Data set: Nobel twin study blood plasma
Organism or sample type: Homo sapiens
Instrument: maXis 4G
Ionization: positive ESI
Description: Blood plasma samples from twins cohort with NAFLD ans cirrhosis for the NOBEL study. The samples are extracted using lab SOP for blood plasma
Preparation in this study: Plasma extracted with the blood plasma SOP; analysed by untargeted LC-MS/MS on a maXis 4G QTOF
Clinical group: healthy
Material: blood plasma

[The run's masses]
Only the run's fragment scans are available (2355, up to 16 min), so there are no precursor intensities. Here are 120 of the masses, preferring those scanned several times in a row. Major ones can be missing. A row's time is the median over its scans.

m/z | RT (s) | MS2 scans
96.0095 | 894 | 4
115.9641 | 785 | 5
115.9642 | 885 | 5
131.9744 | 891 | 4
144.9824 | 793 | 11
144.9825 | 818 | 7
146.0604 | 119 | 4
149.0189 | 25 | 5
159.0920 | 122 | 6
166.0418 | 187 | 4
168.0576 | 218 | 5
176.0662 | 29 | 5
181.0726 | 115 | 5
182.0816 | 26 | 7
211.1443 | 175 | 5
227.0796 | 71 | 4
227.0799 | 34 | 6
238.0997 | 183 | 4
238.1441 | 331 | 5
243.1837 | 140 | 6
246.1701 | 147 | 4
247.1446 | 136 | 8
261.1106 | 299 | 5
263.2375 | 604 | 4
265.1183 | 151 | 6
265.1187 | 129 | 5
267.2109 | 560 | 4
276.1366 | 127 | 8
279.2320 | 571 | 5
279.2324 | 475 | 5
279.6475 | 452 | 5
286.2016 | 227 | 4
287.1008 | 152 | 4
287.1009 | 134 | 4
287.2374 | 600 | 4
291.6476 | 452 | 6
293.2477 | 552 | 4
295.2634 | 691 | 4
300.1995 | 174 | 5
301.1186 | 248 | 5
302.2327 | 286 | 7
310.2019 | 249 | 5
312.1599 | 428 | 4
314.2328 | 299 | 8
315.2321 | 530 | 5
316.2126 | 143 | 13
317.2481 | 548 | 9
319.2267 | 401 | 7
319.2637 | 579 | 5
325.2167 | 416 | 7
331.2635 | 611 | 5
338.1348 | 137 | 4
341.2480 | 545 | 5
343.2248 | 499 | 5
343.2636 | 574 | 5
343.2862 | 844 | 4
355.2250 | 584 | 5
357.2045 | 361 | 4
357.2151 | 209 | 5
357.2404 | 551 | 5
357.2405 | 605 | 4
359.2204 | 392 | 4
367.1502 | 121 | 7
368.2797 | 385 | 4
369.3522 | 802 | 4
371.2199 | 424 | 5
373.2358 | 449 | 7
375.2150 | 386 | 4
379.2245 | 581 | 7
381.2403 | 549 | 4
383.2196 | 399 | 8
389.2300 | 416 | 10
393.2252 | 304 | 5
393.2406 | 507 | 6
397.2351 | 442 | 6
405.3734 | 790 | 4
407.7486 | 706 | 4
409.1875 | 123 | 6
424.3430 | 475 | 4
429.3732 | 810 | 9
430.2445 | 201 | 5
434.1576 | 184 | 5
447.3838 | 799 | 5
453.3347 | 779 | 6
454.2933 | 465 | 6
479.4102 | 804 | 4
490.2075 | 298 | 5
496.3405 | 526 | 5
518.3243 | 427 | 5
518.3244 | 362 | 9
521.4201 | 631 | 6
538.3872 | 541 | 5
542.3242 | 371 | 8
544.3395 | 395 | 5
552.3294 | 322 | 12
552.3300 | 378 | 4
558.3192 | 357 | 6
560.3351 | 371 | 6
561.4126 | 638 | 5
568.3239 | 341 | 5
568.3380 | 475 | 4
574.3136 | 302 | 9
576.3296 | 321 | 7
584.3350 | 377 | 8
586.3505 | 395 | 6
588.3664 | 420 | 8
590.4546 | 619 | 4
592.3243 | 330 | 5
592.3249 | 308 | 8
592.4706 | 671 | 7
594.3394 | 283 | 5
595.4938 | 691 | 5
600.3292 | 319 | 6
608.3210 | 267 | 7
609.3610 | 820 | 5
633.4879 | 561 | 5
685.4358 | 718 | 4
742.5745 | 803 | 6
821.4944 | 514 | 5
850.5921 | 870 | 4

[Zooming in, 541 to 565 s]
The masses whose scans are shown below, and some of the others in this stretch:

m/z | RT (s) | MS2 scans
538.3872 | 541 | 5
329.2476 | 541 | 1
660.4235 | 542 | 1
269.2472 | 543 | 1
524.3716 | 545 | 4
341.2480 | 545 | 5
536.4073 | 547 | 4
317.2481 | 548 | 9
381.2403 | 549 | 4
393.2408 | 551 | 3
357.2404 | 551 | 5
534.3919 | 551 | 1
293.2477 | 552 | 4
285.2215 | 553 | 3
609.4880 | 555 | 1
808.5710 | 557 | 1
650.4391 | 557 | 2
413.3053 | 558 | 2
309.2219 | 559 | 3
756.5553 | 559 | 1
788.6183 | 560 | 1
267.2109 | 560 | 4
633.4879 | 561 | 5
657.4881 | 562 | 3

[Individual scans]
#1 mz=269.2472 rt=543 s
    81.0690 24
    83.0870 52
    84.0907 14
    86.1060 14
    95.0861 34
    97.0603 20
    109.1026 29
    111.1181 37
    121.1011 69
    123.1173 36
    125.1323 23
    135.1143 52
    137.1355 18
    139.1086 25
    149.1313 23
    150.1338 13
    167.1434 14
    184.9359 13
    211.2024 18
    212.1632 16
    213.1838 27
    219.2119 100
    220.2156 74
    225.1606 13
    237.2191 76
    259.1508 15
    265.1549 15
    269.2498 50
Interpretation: Losses from the precursor: C4H8 to 213.1838. Small ions: 167.1434 C11H19O+, 125.1323 C9H17+, 123.1173 C9H15+, 95.0861 C7H11+. Formula: undetermined. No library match.

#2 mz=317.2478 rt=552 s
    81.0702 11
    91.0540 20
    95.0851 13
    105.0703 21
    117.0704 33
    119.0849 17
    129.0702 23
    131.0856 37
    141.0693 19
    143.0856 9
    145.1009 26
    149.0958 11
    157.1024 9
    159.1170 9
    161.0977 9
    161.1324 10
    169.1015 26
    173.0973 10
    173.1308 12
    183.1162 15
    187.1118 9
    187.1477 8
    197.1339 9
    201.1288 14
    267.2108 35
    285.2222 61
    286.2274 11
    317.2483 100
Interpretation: Ion C21H33O2+, likely [M+H]+ of C21H32O2; structure open. Class: Fatty Acyls.
Annotated peaks:
  m/z 81.0702 C6H9+
  m/z 91.0540 C7H7+
  m/z 95.0851 C7H11+
  m/z 105.0703 C8H9+
  m/z 117.0704 C9H9+
  m/z 119.0849 C9H11+
  m/z 129.0702 C10H9+
  m/z 131.0856 C10H11+
  m/z 141.0693 C11H9+
  m/z 143.0856 C11H11+
  m/z 145.1009 C11H13+
  m/z 149.0958 C10H13O+
  m/z 157.1024 C12H13+
  m/z 159.1170 C12H15+
  m/z 161.1324 C12H17+
  m/z 169.1015 C13H13+
  m/z 173.0973 C12H13O+
  m/z 187.1118 C13H15O+
  m/z 187.1477 C14H19+
  m/z 267.2108 C20H27+
  m/z 285.2222 C20H29O+
  m/z 317.2483 C21H33O2+ precursor

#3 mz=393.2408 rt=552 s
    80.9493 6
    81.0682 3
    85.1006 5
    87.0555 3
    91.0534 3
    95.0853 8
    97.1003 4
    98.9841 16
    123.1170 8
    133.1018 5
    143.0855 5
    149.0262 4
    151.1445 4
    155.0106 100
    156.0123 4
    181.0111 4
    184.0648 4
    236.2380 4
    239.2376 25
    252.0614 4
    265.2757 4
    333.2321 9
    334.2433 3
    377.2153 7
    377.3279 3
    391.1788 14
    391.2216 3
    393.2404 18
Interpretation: Best ion formula, uncertain: C19H38O6P+.
Ranked candidates for C19H37O6P [M+H]+:
  CPA(16:0/0:0), CCCCCCCCCCCCCCCC(=O)OCC1COP(=O)(O)O1 0.44
  something else 0.56
Annotated peaks:
  m/z 85.1006 C6H13+
  m/z 95.0853 C7H11+
  m/z 98.9841 H4O4P+
  m/z 123.1170 C9H15+
  m/z 133.1018 C10H13+
  m/z 143.0855 C11H11+
  m/z 155.0106 C3H8O5P+
  m/z 239.2376 C16H31O+
  m/z 393.2404 C19H38O6P+ precursor

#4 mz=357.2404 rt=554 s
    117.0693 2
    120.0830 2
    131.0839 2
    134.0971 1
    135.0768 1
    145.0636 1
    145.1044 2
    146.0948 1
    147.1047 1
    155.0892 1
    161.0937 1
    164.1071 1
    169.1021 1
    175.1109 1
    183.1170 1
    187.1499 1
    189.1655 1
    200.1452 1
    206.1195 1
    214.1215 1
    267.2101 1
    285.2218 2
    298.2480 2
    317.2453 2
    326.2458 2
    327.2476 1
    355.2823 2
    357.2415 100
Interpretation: Best ion formula, uncertain: C21H34NaO3+. A better scan would help confirm this.

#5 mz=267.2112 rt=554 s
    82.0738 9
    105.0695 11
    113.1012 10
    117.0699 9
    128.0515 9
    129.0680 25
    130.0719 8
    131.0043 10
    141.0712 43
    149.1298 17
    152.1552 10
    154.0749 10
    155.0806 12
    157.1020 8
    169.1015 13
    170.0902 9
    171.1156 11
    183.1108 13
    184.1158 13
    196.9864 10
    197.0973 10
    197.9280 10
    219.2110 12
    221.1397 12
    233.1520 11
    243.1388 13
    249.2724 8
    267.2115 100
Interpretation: Best ion formula, uncertain: C20H27+. A better scan would help confirm this.

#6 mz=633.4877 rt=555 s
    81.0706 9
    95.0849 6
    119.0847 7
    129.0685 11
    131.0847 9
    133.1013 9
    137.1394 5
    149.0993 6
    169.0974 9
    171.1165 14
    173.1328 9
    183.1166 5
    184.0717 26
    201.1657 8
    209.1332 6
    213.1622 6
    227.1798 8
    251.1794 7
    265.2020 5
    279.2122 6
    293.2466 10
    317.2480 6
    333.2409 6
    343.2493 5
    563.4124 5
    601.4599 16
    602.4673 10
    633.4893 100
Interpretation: Small ions: 173.1328 C13H17+, 171.1165 C13H15+, 169.0974 C8H13N2O2+, 133.1013 C10H13+, 81.0706 C6H9+. Formula: undetermined. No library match.

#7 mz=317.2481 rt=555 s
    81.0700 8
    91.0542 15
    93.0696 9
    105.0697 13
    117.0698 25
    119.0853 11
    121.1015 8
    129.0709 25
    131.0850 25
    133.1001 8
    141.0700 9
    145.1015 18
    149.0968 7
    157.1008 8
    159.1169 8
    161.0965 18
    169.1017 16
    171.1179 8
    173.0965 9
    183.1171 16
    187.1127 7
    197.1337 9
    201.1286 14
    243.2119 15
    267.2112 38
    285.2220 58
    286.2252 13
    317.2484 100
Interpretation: Ion C21H33O2+, likely [M+H]+ of C21H32O2; structure open. Class: Fatty Acyls.
Annotated peaks:
  m/z 81.0700 C6H9+
  m/z 91.0542 C7H7+
  m/z 93.0696 C7H9+
  m/z 105.0697 C8H9+
  m/z 117.0698 C9H9+
  m/z 119.0853 C9H11+
  m/z 121.1015 C9H13+
  m/z 129.0709 C10H9+
  m/z 131.0850 C10H11+
  m/z 141.0700 C11H9+
  m/z 145.1015 C11H13+
  m/z 149.0968 C10H13O+
  m/z 157.1008 C12H13+
  m/z 159.1169 C12H15+
  m/z 161.0965 C11H13O+
  m/z 169.1017 C13H13+
  m/z 171.1179 C13H15+
  m/z 173.0965 C12H13O+
  m/z 187.1127 C13H15O+
  m/z 201.1286 C14H17O+
  m/z 243.2119 C18H27+
  m/z 267.2112 C20H27+
  m/z 285.2220 C20H29O+
  m/z 317.2484 C21H33O2+ precursor

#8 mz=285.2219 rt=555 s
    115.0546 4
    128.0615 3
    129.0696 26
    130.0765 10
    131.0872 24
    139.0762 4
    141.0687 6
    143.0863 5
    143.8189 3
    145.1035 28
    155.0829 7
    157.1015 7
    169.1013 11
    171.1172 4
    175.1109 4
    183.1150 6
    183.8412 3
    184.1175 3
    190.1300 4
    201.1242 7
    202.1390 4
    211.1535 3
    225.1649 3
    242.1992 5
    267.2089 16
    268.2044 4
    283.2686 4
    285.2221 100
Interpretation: Best ion formula, uncertain: C20H29O+.

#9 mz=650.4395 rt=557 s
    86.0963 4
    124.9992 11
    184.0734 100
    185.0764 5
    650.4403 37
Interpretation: Tentatively the lipid PC 25:1;O (C33H64NO9P, [M+H]+). A better scan would help confirm this.
Annotated peaks:
  m/z 124.9992 C2H6O4P+
  m/z 184.0734 C5H15NO4P+
  m/z 650.4403 C33H65NO9P+ precursor

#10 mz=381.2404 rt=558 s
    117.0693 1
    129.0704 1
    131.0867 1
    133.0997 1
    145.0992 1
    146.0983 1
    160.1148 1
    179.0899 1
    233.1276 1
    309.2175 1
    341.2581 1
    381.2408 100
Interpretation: Best ion formula, uncertain: C23H34NaO3+.
Annotated peaks:
  m/z 117.0693 C9H9+
  m/z 129.0704 C10H9+
  m/z 131.0867 C10H11+
  m/z 381.2408 C23H34NaO3+ precursor

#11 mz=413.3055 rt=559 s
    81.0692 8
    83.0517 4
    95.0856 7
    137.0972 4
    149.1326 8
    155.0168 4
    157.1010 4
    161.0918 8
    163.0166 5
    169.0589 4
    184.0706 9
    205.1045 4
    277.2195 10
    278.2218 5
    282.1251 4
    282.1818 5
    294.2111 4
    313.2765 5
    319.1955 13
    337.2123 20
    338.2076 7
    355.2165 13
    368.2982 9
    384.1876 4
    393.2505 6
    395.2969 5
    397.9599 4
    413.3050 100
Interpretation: Small ions: 161.0918 C6H13N2O3+, 157.1010 C12H13+, 149.1326 C11H17+, 95.0856 C7H11+. Formula: undetermined. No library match.

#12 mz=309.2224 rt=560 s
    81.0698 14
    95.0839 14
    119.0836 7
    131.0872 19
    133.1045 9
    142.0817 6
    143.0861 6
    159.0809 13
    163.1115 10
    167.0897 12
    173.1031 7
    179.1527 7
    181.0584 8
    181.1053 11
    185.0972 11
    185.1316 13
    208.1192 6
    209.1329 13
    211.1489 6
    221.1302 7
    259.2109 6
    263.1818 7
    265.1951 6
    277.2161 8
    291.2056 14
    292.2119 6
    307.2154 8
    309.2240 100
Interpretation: Losses from the precursor: C2H6O to 263.1818. Small ions: 143.0861 C11H11+, 81.0698 C6H9+. Formula: undetermined. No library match.

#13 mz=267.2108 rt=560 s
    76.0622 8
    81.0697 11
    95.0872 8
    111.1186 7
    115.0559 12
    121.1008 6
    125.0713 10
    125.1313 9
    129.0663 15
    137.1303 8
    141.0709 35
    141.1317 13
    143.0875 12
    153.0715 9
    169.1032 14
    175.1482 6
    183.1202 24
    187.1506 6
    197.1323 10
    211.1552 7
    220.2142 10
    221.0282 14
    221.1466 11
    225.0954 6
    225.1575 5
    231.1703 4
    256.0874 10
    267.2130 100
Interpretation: Small ions: 121.1008 C9H13+, 81.0697 C6H9+. Formula: undetermined. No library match.

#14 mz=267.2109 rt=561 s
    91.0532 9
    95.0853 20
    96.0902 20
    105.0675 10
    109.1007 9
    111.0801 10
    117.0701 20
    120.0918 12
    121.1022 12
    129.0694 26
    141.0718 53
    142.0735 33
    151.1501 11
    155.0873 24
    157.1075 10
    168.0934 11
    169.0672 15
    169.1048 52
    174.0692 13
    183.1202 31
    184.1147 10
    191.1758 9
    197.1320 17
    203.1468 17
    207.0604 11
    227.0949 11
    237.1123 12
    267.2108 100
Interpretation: Best ion formula, uncertain: C20H27+. A better scan would help confirm this. Some main peaks are unassigned, so the spectrum may be mixed.

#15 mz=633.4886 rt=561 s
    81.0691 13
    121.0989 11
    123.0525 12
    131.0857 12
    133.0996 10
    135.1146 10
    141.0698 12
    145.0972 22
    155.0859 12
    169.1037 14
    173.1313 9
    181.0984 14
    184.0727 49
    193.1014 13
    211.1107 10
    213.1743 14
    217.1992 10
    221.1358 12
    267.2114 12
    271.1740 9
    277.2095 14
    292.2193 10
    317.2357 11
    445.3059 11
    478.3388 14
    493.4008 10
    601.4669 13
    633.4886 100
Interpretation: Small ions: 155.0859 C12H11+, 145.0972 C6H13N2O2+, 141.0698 C11H9+, 131.0857 C10H11+. Formula: undetermined. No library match.

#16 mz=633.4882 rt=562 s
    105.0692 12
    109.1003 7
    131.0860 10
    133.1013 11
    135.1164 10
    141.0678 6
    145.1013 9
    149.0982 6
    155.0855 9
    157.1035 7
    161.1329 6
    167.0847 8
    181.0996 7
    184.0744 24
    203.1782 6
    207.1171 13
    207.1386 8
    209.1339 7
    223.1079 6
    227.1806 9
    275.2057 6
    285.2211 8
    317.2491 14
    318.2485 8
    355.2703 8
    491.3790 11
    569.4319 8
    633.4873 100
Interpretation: The ion at 317.2491 would be the monomer if this is a proton-bound dimer. Small ions: 161.1329 C12H17+, 155.0855 C12H11+, 145.1013 C11H13+, 133.1013 C10H13+, 131.0860 C10H11+. Formula: undetermined. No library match.

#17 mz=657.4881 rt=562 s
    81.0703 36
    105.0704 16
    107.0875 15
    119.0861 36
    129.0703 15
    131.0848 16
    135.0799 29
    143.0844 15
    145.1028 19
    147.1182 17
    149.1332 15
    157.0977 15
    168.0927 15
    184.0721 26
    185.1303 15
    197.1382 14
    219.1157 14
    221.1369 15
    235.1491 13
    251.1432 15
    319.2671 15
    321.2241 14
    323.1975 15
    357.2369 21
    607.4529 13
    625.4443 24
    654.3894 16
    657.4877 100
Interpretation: Small ions: 157.0977 C7H13N2O2+, 149.1332 C11H17+, 129.0703 C10H9+, 119.0861 C9H11+, 105.0704 C8H9+, 81.0703 C6H9+. Formula: undetermined. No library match.

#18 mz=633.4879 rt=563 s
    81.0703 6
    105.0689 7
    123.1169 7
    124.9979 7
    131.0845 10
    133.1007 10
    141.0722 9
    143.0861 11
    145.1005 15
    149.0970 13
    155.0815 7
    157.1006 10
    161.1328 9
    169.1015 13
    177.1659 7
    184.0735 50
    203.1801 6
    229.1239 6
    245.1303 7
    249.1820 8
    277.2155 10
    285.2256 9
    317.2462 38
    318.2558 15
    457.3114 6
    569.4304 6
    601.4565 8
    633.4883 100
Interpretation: The ion at 317.2462 would be the monomer if this is a proton-bound dimer. Small ions: 169.1015 C13H13+, 161.1328 C12H17+, 155.0815 C7H11N2O2+, 143.0861 C11H11+, 123.1169 C9H15+, 81.0703 C6H9+. Formula: undetermined. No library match.

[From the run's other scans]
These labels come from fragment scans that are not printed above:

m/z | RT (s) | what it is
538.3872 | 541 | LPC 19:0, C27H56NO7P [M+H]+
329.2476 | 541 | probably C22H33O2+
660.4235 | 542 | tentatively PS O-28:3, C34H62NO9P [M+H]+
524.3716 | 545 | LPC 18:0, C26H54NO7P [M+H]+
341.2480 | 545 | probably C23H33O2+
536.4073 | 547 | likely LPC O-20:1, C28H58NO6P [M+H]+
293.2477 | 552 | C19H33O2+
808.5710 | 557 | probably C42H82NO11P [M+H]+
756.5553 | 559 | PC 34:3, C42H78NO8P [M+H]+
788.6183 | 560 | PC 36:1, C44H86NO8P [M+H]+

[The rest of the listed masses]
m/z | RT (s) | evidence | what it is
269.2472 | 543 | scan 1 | unknown
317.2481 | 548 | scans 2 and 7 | probably C21H32O2 [M+H]+
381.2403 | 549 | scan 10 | tentatively C23H34NaO3+
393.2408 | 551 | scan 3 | tentatively C19H38O6P+
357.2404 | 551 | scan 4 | tentatively C21H34NaO3+
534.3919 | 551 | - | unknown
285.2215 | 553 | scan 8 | tentatively C20H29O+
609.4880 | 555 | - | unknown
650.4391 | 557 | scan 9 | tentatively PC 25:1;O, C33H64NO9P [M+H]+
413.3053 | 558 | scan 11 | unknown
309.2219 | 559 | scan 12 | unknown
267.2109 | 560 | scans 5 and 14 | tentatively C20H27+
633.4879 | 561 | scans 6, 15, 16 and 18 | unknown
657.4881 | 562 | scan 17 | unknown